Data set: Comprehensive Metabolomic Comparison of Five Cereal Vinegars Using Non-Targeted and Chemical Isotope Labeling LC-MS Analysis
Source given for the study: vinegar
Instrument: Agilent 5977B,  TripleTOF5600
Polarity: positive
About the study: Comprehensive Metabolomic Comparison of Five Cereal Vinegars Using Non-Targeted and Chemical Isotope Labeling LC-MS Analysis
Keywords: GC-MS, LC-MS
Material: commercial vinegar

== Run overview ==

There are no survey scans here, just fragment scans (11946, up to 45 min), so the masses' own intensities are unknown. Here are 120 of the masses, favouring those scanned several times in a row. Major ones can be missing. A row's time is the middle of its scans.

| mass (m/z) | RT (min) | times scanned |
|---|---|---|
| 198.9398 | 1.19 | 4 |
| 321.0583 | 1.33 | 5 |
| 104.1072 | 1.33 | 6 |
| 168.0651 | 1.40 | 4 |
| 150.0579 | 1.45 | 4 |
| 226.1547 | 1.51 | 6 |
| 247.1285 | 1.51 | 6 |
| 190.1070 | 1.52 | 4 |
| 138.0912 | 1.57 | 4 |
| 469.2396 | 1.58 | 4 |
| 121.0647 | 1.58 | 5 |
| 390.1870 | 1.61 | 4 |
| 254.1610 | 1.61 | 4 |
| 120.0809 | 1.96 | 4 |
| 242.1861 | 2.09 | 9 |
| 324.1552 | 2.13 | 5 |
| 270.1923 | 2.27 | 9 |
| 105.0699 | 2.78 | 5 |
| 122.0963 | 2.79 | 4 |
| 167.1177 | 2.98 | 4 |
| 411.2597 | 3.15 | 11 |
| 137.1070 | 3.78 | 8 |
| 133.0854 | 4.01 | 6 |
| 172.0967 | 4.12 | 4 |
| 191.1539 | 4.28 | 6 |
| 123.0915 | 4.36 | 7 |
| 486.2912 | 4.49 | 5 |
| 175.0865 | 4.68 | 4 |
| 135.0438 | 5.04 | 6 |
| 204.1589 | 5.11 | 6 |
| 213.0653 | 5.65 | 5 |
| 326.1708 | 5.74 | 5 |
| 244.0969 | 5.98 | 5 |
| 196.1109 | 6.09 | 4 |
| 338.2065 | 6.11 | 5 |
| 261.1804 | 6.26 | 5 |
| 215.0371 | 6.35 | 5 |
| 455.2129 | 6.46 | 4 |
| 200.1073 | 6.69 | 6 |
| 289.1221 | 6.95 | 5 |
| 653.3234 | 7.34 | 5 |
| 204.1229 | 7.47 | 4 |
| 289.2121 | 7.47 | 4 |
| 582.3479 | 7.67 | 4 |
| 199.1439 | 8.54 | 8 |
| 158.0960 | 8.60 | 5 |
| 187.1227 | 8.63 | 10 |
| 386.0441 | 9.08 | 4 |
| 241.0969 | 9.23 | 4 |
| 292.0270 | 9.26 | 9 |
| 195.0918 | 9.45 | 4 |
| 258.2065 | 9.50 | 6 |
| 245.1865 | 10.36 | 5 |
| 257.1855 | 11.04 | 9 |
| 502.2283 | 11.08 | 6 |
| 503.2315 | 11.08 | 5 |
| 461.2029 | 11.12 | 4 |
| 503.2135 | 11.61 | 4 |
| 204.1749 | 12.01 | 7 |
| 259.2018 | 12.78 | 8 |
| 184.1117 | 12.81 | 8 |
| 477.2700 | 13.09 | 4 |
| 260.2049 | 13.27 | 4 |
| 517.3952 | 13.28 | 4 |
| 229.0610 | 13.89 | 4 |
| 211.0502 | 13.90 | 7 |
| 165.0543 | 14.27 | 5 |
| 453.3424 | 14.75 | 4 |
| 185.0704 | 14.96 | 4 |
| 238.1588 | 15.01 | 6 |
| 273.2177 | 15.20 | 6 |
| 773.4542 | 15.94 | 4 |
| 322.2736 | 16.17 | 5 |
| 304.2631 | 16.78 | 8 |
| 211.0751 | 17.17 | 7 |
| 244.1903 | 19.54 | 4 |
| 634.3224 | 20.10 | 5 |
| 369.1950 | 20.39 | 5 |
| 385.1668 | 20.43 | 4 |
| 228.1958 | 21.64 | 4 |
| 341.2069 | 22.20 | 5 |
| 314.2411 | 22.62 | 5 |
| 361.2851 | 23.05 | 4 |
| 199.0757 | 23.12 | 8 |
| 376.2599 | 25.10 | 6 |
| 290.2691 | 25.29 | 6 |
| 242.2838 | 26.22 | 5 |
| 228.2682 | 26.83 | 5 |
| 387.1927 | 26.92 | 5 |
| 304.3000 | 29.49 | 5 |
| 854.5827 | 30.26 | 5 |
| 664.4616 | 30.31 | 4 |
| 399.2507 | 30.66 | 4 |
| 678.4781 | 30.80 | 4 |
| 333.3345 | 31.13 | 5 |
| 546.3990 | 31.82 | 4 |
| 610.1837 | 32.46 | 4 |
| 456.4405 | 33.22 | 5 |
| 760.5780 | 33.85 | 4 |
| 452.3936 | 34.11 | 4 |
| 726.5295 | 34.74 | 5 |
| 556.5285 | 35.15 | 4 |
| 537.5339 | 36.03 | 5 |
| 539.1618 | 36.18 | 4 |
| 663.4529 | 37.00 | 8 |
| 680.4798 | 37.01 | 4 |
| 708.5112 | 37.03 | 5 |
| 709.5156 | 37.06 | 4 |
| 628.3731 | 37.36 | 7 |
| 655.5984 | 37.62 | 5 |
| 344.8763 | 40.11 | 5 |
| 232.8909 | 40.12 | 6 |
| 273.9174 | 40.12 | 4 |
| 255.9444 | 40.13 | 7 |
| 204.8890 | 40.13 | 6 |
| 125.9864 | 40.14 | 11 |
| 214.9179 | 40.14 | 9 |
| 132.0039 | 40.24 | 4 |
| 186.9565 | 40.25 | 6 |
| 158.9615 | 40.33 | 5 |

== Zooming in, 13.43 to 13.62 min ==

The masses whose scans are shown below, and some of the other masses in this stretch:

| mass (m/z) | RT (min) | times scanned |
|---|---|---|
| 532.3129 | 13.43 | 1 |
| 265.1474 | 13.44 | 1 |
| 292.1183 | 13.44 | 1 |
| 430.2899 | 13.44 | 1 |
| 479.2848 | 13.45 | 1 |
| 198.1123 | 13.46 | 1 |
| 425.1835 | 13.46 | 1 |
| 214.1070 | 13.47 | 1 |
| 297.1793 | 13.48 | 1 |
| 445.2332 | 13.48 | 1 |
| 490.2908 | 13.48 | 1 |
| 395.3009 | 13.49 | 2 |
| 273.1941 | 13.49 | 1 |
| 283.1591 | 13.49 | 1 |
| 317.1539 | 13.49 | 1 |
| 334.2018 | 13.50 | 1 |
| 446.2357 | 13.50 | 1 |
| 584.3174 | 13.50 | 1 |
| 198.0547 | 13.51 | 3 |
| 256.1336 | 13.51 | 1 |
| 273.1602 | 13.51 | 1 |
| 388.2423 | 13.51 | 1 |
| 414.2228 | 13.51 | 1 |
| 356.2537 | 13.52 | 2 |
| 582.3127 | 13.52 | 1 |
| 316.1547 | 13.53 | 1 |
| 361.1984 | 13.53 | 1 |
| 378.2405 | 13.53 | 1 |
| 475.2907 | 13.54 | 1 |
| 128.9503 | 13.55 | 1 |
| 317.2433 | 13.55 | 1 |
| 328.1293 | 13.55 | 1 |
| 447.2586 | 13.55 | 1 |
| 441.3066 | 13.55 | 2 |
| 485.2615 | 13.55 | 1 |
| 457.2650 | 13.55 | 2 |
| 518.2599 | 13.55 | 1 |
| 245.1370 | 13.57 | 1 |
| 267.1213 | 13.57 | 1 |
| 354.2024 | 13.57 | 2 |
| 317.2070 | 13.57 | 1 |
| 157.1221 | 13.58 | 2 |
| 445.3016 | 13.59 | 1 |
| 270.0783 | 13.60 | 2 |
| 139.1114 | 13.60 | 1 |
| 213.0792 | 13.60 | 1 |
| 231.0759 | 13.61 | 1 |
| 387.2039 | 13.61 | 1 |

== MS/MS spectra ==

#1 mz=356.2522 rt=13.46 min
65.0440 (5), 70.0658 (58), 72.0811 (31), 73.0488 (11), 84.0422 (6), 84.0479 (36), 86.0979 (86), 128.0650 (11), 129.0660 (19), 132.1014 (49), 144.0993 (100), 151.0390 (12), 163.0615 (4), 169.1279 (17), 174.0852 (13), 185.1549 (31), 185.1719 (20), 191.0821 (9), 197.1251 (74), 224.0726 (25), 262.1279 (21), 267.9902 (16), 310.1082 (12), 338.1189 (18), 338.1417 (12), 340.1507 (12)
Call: Tentative composition C18H34N3O4+. This scan alone may not settle the call.

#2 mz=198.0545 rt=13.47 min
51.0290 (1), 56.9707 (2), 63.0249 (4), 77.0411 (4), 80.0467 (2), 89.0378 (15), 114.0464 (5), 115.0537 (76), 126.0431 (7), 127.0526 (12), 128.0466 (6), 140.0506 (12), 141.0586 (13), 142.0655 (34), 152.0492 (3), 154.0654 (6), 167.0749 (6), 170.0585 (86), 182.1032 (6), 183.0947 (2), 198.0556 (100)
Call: Composition C12H8NO2+; not identified further. Another ion of the same compound would help confirm this. Confidence 0.94.
Peak assignments:
  198.0556 = precursor
  154.0654 = C11H8N+ (CO2 lost)
  142.0655 = C10H8N+ (C2O2 lost)
  141.0586 = C10H7N+•
  140.0506 = C10H6N+ (C2H2O2 lost)
  115.0537 = C9H7+ (C3HNO2 lost)
  89.0378 = C7H5+

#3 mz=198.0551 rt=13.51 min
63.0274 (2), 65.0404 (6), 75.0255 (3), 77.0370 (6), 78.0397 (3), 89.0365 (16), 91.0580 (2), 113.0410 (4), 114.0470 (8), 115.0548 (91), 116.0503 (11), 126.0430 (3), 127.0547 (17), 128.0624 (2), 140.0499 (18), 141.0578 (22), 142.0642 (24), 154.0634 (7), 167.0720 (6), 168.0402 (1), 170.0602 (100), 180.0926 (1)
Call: Mass differences fit CO to 170.0602. Candidate ion formulas, none certain: C12H8NO2+, score 0.88. If right, neutral C12H7NO2, [M+H]+. Under C12H8NO2+: assigned ions: 170.0602 C11H8NO+, 140.0499 C10H6N+, 127.0547 C10H7+, 116.0503 C8H6N+, 115.0548 C9H7+. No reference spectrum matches.

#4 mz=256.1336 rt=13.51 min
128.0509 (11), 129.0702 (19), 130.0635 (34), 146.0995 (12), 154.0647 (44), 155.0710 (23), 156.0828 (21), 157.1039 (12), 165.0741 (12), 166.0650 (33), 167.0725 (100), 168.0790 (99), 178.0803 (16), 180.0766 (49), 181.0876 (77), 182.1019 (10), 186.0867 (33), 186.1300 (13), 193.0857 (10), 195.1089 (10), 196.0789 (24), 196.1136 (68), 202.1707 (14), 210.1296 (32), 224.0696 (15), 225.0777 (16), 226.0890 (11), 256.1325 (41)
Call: C16H18NO2+; most likely C16H17NO2 as [M+H]+. No structure assigned.

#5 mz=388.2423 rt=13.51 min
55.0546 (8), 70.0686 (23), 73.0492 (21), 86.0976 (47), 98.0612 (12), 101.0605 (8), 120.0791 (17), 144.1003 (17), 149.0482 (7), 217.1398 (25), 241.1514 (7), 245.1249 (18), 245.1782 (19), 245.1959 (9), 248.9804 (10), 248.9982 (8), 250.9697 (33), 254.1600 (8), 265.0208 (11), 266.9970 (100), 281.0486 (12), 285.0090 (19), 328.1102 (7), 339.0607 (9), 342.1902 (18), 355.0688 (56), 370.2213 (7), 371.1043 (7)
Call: Fragments with one fitting formula: 101.0605 C5H9O2+, 98.0612 C5H8NO+, 86.0976 C5H12N+, 55.0546 C4H7+. Commonly read as 86.0976 (leucine or isoleucine immonium), though other structures fit. Formula: undetermined. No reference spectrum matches.

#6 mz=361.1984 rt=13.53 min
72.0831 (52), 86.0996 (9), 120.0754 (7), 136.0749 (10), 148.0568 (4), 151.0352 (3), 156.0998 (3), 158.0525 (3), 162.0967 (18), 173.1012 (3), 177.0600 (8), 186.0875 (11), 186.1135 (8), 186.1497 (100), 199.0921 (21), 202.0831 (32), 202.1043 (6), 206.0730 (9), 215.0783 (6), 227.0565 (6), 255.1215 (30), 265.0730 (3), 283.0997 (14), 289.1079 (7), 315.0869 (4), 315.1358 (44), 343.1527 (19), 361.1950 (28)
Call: Tentative composition C17H25N6O3+. The call may need more than this one scan.

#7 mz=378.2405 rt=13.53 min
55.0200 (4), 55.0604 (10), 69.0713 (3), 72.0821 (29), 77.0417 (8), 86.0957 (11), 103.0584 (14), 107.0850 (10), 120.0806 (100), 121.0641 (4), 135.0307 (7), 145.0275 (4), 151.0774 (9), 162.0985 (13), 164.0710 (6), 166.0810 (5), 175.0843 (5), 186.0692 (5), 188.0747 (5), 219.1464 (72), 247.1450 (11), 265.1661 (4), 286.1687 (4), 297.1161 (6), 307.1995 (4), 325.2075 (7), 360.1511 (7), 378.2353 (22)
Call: C20H32N3O4+; most likely C20H31N3O4 as [M+H]+. No structure assigned. This scan alone may not settle the call. Confidence 0.70.
Peak assignments:
  378.2353 = precursor
  247.1450 = C14H19N2O2+
  164.0710 = C9H10NO2+
  120.0806 = C8H10N+
  107.0850 = C8H11+
  86.0957 = C5H12N+
  72.0821 = C4H10N+

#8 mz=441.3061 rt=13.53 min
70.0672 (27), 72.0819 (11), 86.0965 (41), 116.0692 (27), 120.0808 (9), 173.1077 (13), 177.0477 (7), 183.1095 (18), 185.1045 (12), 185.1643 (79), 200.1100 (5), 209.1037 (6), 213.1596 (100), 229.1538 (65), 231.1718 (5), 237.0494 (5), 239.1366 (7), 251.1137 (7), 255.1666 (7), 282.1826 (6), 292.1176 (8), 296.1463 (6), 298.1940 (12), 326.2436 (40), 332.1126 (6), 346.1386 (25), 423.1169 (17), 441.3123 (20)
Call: C22H41N4O5+; most likely C22H40N4O5 as [M+H]+. No structure assigned. Confidence 0.93.
Peak assignments:
  441.3123 = precursor
  326.2436 = C17H32N3O3+
  298.1940 = C20H26O2+•
  282.1826 = C14H24N3O3+
  255.1666 = C8H23N4O5+
  239.1366 = C7H19N4O5+
  231.1718 = C11H23N2O3+
  229.1538 = C11H21N2O3+
  213.1596 = C11H21N2O2+
  209.1037 = C9H13N4O2+
  185.1643 = C10H21N2O+
  185.1045 = C7H13N4O2+
  183.1095 = C4H15N4O4+
  173.1077 = C11H13N2+
  120.0808 = C8H10N+
  86.0965 = C5H12N+
  72.0819 = C4H10N+

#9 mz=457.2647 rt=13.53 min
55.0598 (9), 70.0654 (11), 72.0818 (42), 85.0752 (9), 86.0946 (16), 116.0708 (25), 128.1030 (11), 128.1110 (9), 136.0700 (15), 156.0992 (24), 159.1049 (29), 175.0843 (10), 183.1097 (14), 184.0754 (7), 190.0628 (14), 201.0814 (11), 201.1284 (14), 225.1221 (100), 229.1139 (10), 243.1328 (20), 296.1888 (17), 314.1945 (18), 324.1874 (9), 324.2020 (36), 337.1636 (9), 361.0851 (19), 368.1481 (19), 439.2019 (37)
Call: Fragments with one fitting formula: 116.0708 C5H10NO2+, 85.0752 C4H9N2+, 72.0818 C4H10N+, 70.0654 C4H8N+. Formula: undetermined. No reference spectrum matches.

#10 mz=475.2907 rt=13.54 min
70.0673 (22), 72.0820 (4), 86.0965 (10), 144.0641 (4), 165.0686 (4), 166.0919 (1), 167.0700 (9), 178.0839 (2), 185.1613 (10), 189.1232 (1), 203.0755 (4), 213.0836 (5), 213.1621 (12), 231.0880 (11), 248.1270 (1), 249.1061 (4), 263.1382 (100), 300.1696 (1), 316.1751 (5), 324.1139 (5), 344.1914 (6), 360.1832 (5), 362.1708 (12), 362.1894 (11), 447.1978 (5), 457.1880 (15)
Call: C25H39N4O5+; most likely C25H38N4O5 as [M+H]+. No structure assigned. Confidence 0.93. Class: Polypeptides.
Peak assignments:
  362.1708 = C18H24N3O5+
  360.1832 = C20H26NO5+
  263.1382 = C14H19N2O3+
  231.0880 = C11H11N4O2+
  167.0700 = C9H11O3+
  86.0965 = C5H12N+

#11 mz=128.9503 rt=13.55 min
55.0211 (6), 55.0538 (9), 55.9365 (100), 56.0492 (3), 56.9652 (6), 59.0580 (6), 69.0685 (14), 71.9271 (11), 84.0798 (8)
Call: Reads as inorganic or metal-containing ion. Confidence 0.80.

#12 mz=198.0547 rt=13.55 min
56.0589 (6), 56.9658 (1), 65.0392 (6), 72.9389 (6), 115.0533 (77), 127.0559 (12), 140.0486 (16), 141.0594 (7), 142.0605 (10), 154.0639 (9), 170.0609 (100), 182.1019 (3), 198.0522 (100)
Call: Mass differences fit CO to 170.0609. Fragments with one fitting formula: 65.0392 C5H5+. Formula: undetermined. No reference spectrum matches.

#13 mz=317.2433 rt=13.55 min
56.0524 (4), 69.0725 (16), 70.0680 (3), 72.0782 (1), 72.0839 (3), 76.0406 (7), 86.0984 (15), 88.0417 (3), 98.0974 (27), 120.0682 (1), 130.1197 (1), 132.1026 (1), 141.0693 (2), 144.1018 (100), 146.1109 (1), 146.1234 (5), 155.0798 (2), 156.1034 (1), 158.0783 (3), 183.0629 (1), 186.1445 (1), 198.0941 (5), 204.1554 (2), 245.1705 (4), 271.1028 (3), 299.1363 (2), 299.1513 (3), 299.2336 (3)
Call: Composition C16H33N2O4+; not identified further. Confidence 0.95.
Peak assignments:
  144.1018 = C7H14NO2+
  98.0974 = C6H12N+
  76.0406 = C2H6NO2+

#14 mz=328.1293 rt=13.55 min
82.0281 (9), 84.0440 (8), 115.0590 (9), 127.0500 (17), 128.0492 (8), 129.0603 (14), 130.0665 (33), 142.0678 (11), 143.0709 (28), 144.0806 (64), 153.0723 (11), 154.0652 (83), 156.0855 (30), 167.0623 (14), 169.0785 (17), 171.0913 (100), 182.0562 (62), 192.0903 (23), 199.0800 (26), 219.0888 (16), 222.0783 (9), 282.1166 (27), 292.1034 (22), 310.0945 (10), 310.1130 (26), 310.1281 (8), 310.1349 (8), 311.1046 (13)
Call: C17H18N3O4+; most likely C17H17N3O4 as [M+H]+. No structure assigned. Confidence 0.78.
Peak assignments:
  311.1046 = C17H15N2O4+ (NH3 lost)
  310.0945 = C17H14N2O4+•
  219.0888 = C12H13NO3+•
  192.0903 = C10H12N2O2+•
  182.0562 = C7H8N3O3+
  171.0913 = C11H11N2+
  154.0652 = C11H8N+
  144.0806 = C10H10N+
  143.0709 = C7H11O3+
  130.0665 = C9H8N+
  128.0492 = C9H6N+
  127.0500 = C5H7N2O2+
  84.0440 = C4H6NO+
  82.0281 = C4H4NO+

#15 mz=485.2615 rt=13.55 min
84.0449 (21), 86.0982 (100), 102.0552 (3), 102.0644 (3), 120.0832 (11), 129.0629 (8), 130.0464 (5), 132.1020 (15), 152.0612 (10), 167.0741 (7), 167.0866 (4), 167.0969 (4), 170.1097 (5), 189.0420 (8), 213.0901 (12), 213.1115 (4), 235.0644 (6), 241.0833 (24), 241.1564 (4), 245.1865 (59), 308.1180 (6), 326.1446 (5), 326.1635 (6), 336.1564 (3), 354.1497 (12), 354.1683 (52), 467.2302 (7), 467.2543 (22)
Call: Composition C22H37N4O8+; not identified further. Confidence 0.96.
Peak assignments:
  467.2543 = C22H35N4O7+ (H2O lost)
  245.1865 = C12H25N2O3+
  241.1564 = C12H21N2O3+
  241.0833 = C10H13N2O5+
  189.0420 = C8H5N4O2+
  132.1020 = C6H14NO2+
  84.0449 = C4H6NO+

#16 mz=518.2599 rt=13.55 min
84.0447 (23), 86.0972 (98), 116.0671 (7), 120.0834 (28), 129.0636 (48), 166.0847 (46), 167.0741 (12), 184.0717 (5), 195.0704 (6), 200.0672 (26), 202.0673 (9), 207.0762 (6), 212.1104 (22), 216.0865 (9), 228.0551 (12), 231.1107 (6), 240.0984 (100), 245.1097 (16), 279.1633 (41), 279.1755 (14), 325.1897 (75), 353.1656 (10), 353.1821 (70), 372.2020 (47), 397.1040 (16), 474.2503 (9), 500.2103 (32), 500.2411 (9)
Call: Tentative composition C25H36N5O7+. Confidence 0.63.
Peak assignments:
  353.1821 = C16H25N4O5+
  353.1656 = C24H21N2O+
  279.1755 = C20H23O+
  279.1633 = C19H21NO+•
  240.0984 = C10H14N3O4+
  216.0865 = C9H14NO5+
  207.0762 = C10H11N2O3+
  202.0673 = C3H12N3O7+
  200.0672 = C7H10N3O4+
  184.0717 = C7H10N3O3+
  167.0741 = C12H9N+•
  86.0972 = C5H12N+
  84.0447 = C4H6NO+

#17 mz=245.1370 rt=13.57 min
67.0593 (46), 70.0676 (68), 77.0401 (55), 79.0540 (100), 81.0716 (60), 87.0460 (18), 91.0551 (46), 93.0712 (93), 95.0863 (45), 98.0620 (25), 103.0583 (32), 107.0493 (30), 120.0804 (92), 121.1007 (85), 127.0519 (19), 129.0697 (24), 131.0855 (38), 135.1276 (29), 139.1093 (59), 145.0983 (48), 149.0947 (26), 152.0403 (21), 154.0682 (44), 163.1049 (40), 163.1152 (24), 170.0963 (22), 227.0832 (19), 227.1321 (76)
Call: Fragments with one fitting formula: 131.0855 C10H11+, 129.0697 C10H9+, 95.0863 C7H11+, 93.0712 C7H9+, 91.0551 C7H7+, 79.0540 C6H7+. Commonly read as 91.0551 (benzyl or tropylium), though other structures fit. Formula: undetermined. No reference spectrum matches.

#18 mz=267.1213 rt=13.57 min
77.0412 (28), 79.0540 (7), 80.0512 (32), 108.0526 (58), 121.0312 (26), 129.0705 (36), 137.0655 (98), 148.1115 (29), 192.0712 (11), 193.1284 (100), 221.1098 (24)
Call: Fragments with one fitting formula: 129.0705 C10H9+, 79.0540 C6H7+. Formula: undetermined. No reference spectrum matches.

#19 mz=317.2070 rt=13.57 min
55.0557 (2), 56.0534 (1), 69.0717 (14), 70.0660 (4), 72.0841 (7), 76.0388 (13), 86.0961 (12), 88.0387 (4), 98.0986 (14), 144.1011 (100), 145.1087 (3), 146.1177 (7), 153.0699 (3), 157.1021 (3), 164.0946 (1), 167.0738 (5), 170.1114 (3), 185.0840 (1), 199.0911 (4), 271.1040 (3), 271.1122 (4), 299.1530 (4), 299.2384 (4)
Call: Tentative composition C15H29N2O5+. The call may need more than this one scan.

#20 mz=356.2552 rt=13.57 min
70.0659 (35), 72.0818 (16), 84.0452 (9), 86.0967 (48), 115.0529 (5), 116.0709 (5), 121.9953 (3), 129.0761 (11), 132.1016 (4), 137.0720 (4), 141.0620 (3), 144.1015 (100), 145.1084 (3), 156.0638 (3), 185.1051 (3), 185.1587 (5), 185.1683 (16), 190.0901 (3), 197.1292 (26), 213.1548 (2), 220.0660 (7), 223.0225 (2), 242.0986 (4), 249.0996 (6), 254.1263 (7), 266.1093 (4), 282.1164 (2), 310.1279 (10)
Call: C18H34N3O4+; most likely C18H33N3O4 as [M+H]+. No structure assigned. Confidence 0.83.
Peak assignments:
  197.1292 = C10H17N2O2+
  144.1015 = C7H14NO2+
  137.0720 = C7H9N2O+
  132.1016 = C6H14NO2+
  116.0709 = C5H10NO2+
  86.0967 = C5H12N+
  84.0452 = C4H6NO+
  72.0818 = C4H10N+
  70.0659 = C4H8N+
Ranked candidates for C18H33N3O4 [M+H]+:
  CCOC(=O)C1CCCN1C(=O)C(NC(=O)C(N)C(C)C)C(C)CC (in silico), p=10%
  CCOC(=O)C1CCCN1C(=O)C(NC(=O)C(N)CC(C)C)C(C)C (in silico), p=3%
  CCOC(=O)C1CCCN1C(=O)C(CC(C)C)NC(=O)C(N)C(C)C (in silico), p=3%
  other, p=84%

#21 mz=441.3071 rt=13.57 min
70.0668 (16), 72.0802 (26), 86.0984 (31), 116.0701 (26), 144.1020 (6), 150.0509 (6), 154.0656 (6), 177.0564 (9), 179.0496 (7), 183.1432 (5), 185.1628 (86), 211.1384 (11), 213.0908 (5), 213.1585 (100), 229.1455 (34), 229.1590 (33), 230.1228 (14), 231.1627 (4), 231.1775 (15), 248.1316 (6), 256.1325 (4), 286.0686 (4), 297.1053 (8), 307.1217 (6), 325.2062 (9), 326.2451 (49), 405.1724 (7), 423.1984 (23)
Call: Composition C22H41N4O5+; not identified further. This scan alone may not settle the call.

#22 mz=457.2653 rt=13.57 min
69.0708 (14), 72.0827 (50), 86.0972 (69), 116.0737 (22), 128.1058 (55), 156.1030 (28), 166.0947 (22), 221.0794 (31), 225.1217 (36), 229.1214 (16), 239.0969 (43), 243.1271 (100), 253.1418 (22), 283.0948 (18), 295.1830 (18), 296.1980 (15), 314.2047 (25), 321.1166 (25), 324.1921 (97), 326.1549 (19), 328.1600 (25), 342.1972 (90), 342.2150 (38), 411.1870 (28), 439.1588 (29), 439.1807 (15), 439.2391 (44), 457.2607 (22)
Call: Fragments with one fitting formula: 156.1030 C8H14NO2+, 86.0972 C5H12N+, 69.0708 C5H9+. Commonly read as 86.0972 (leucine or isoleucine immonium), though other structures fit. Formula: undetermined. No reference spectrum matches.

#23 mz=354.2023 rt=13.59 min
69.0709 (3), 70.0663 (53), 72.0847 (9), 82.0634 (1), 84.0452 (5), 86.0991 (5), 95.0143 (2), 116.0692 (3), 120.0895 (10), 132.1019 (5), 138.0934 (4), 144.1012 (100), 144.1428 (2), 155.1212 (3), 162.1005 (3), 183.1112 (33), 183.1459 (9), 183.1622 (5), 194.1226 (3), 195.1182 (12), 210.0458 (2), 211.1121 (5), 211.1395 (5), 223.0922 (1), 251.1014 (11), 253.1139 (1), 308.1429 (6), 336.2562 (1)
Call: C17H28N3O5+; most likely C17H27N3O5 as [M+H]+. No structure assigned. Confidence 0.76. Class: Carboxylic acids and derivatives.
Peak assignments:
  211.1121 = C15H15O+
  195.1182 = C15H15+
  144.1012 = C7H14NO2+
  132.1019 = C6H14NO2+
  84.0452 = C4H6NO+
  70.0663 = C4H8N+
Ranked candidates for C17H27N3O5 [M+H]+:
  CCOC(=O)C1CCCN1C(=O)C(NC(=O)C1CCC(=O)N1)C(C)C (in silico), p=14%
  other, p=86%

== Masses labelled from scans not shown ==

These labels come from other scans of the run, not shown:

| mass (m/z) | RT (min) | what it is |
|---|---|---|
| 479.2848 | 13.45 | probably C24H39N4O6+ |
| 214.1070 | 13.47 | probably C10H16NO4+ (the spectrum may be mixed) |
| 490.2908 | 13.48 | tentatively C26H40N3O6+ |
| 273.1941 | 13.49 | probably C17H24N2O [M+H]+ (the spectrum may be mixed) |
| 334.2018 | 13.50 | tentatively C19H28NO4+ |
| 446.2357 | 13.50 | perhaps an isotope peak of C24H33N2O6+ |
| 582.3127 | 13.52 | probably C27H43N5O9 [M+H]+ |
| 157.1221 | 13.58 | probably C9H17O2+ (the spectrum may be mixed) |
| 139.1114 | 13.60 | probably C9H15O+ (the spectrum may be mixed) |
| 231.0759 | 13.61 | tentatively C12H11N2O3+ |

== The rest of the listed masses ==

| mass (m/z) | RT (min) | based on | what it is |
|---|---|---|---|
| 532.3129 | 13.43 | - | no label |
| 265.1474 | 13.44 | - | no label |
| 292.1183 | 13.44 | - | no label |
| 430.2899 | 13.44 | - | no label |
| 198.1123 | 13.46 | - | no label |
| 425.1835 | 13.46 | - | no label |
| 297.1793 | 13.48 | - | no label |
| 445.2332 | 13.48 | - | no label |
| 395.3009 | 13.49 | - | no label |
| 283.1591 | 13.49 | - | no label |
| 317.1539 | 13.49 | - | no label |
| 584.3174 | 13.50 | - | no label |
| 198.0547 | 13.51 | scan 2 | probably C12H8NO2+ |
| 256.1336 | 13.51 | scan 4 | probably C16H17NO2 [M+H]+ |
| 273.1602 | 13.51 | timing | probably [M+NH4]+ of the molecule that gives 256.1336 (C16H17NO2) |
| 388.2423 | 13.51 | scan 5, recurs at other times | no label (perhaps background, or a peak's tail) |
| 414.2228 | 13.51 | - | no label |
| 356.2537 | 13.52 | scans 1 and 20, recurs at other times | probably C18H33N3O4 [M+H]+ (perhaps background, or a peak's tail) |
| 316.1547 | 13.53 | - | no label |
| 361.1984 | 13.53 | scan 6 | tentatively C17H25N6O3+ |
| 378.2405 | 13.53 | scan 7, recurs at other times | probably C20H31N3O4 [M+H]+ (perhaps background, or a peak's tail) |
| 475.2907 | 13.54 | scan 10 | probably C25H38N4O5 [M+H]+ |
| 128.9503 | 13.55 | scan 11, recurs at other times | probably an inorganic or metal-containing ion (perhaps background, or a peak's tail) |
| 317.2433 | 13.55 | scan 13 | C16H33N2O4+ |
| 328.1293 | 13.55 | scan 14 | probably C17H17N3O4 [M+H]+ |
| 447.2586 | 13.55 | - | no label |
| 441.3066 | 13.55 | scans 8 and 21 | probably C22H40N4O5 [M+H]+ |
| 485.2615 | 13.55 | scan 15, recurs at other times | C22H37N4O8+ (perhaps background, or a peak's tail) |
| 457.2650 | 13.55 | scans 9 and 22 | no label |
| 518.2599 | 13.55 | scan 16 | tentatively C25H36N5O7+ |
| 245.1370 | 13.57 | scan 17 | no label |
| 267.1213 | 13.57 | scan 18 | no label |
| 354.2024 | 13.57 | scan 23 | probably C17H27N3O5 [M+H]+ |
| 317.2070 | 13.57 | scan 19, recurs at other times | tentatively C15H29N2O5+ (perhaps background, or a peak's tail) |
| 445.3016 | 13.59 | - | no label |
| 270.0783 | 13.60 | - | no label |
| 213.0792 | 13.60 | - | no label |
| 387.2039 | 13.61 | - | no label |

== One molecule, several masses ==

- At 13.51 min, 2 masses probably come from one molecule, C16H17NO2: 256.1336 [M+H]+ and 273.1602 [M+NH4]+.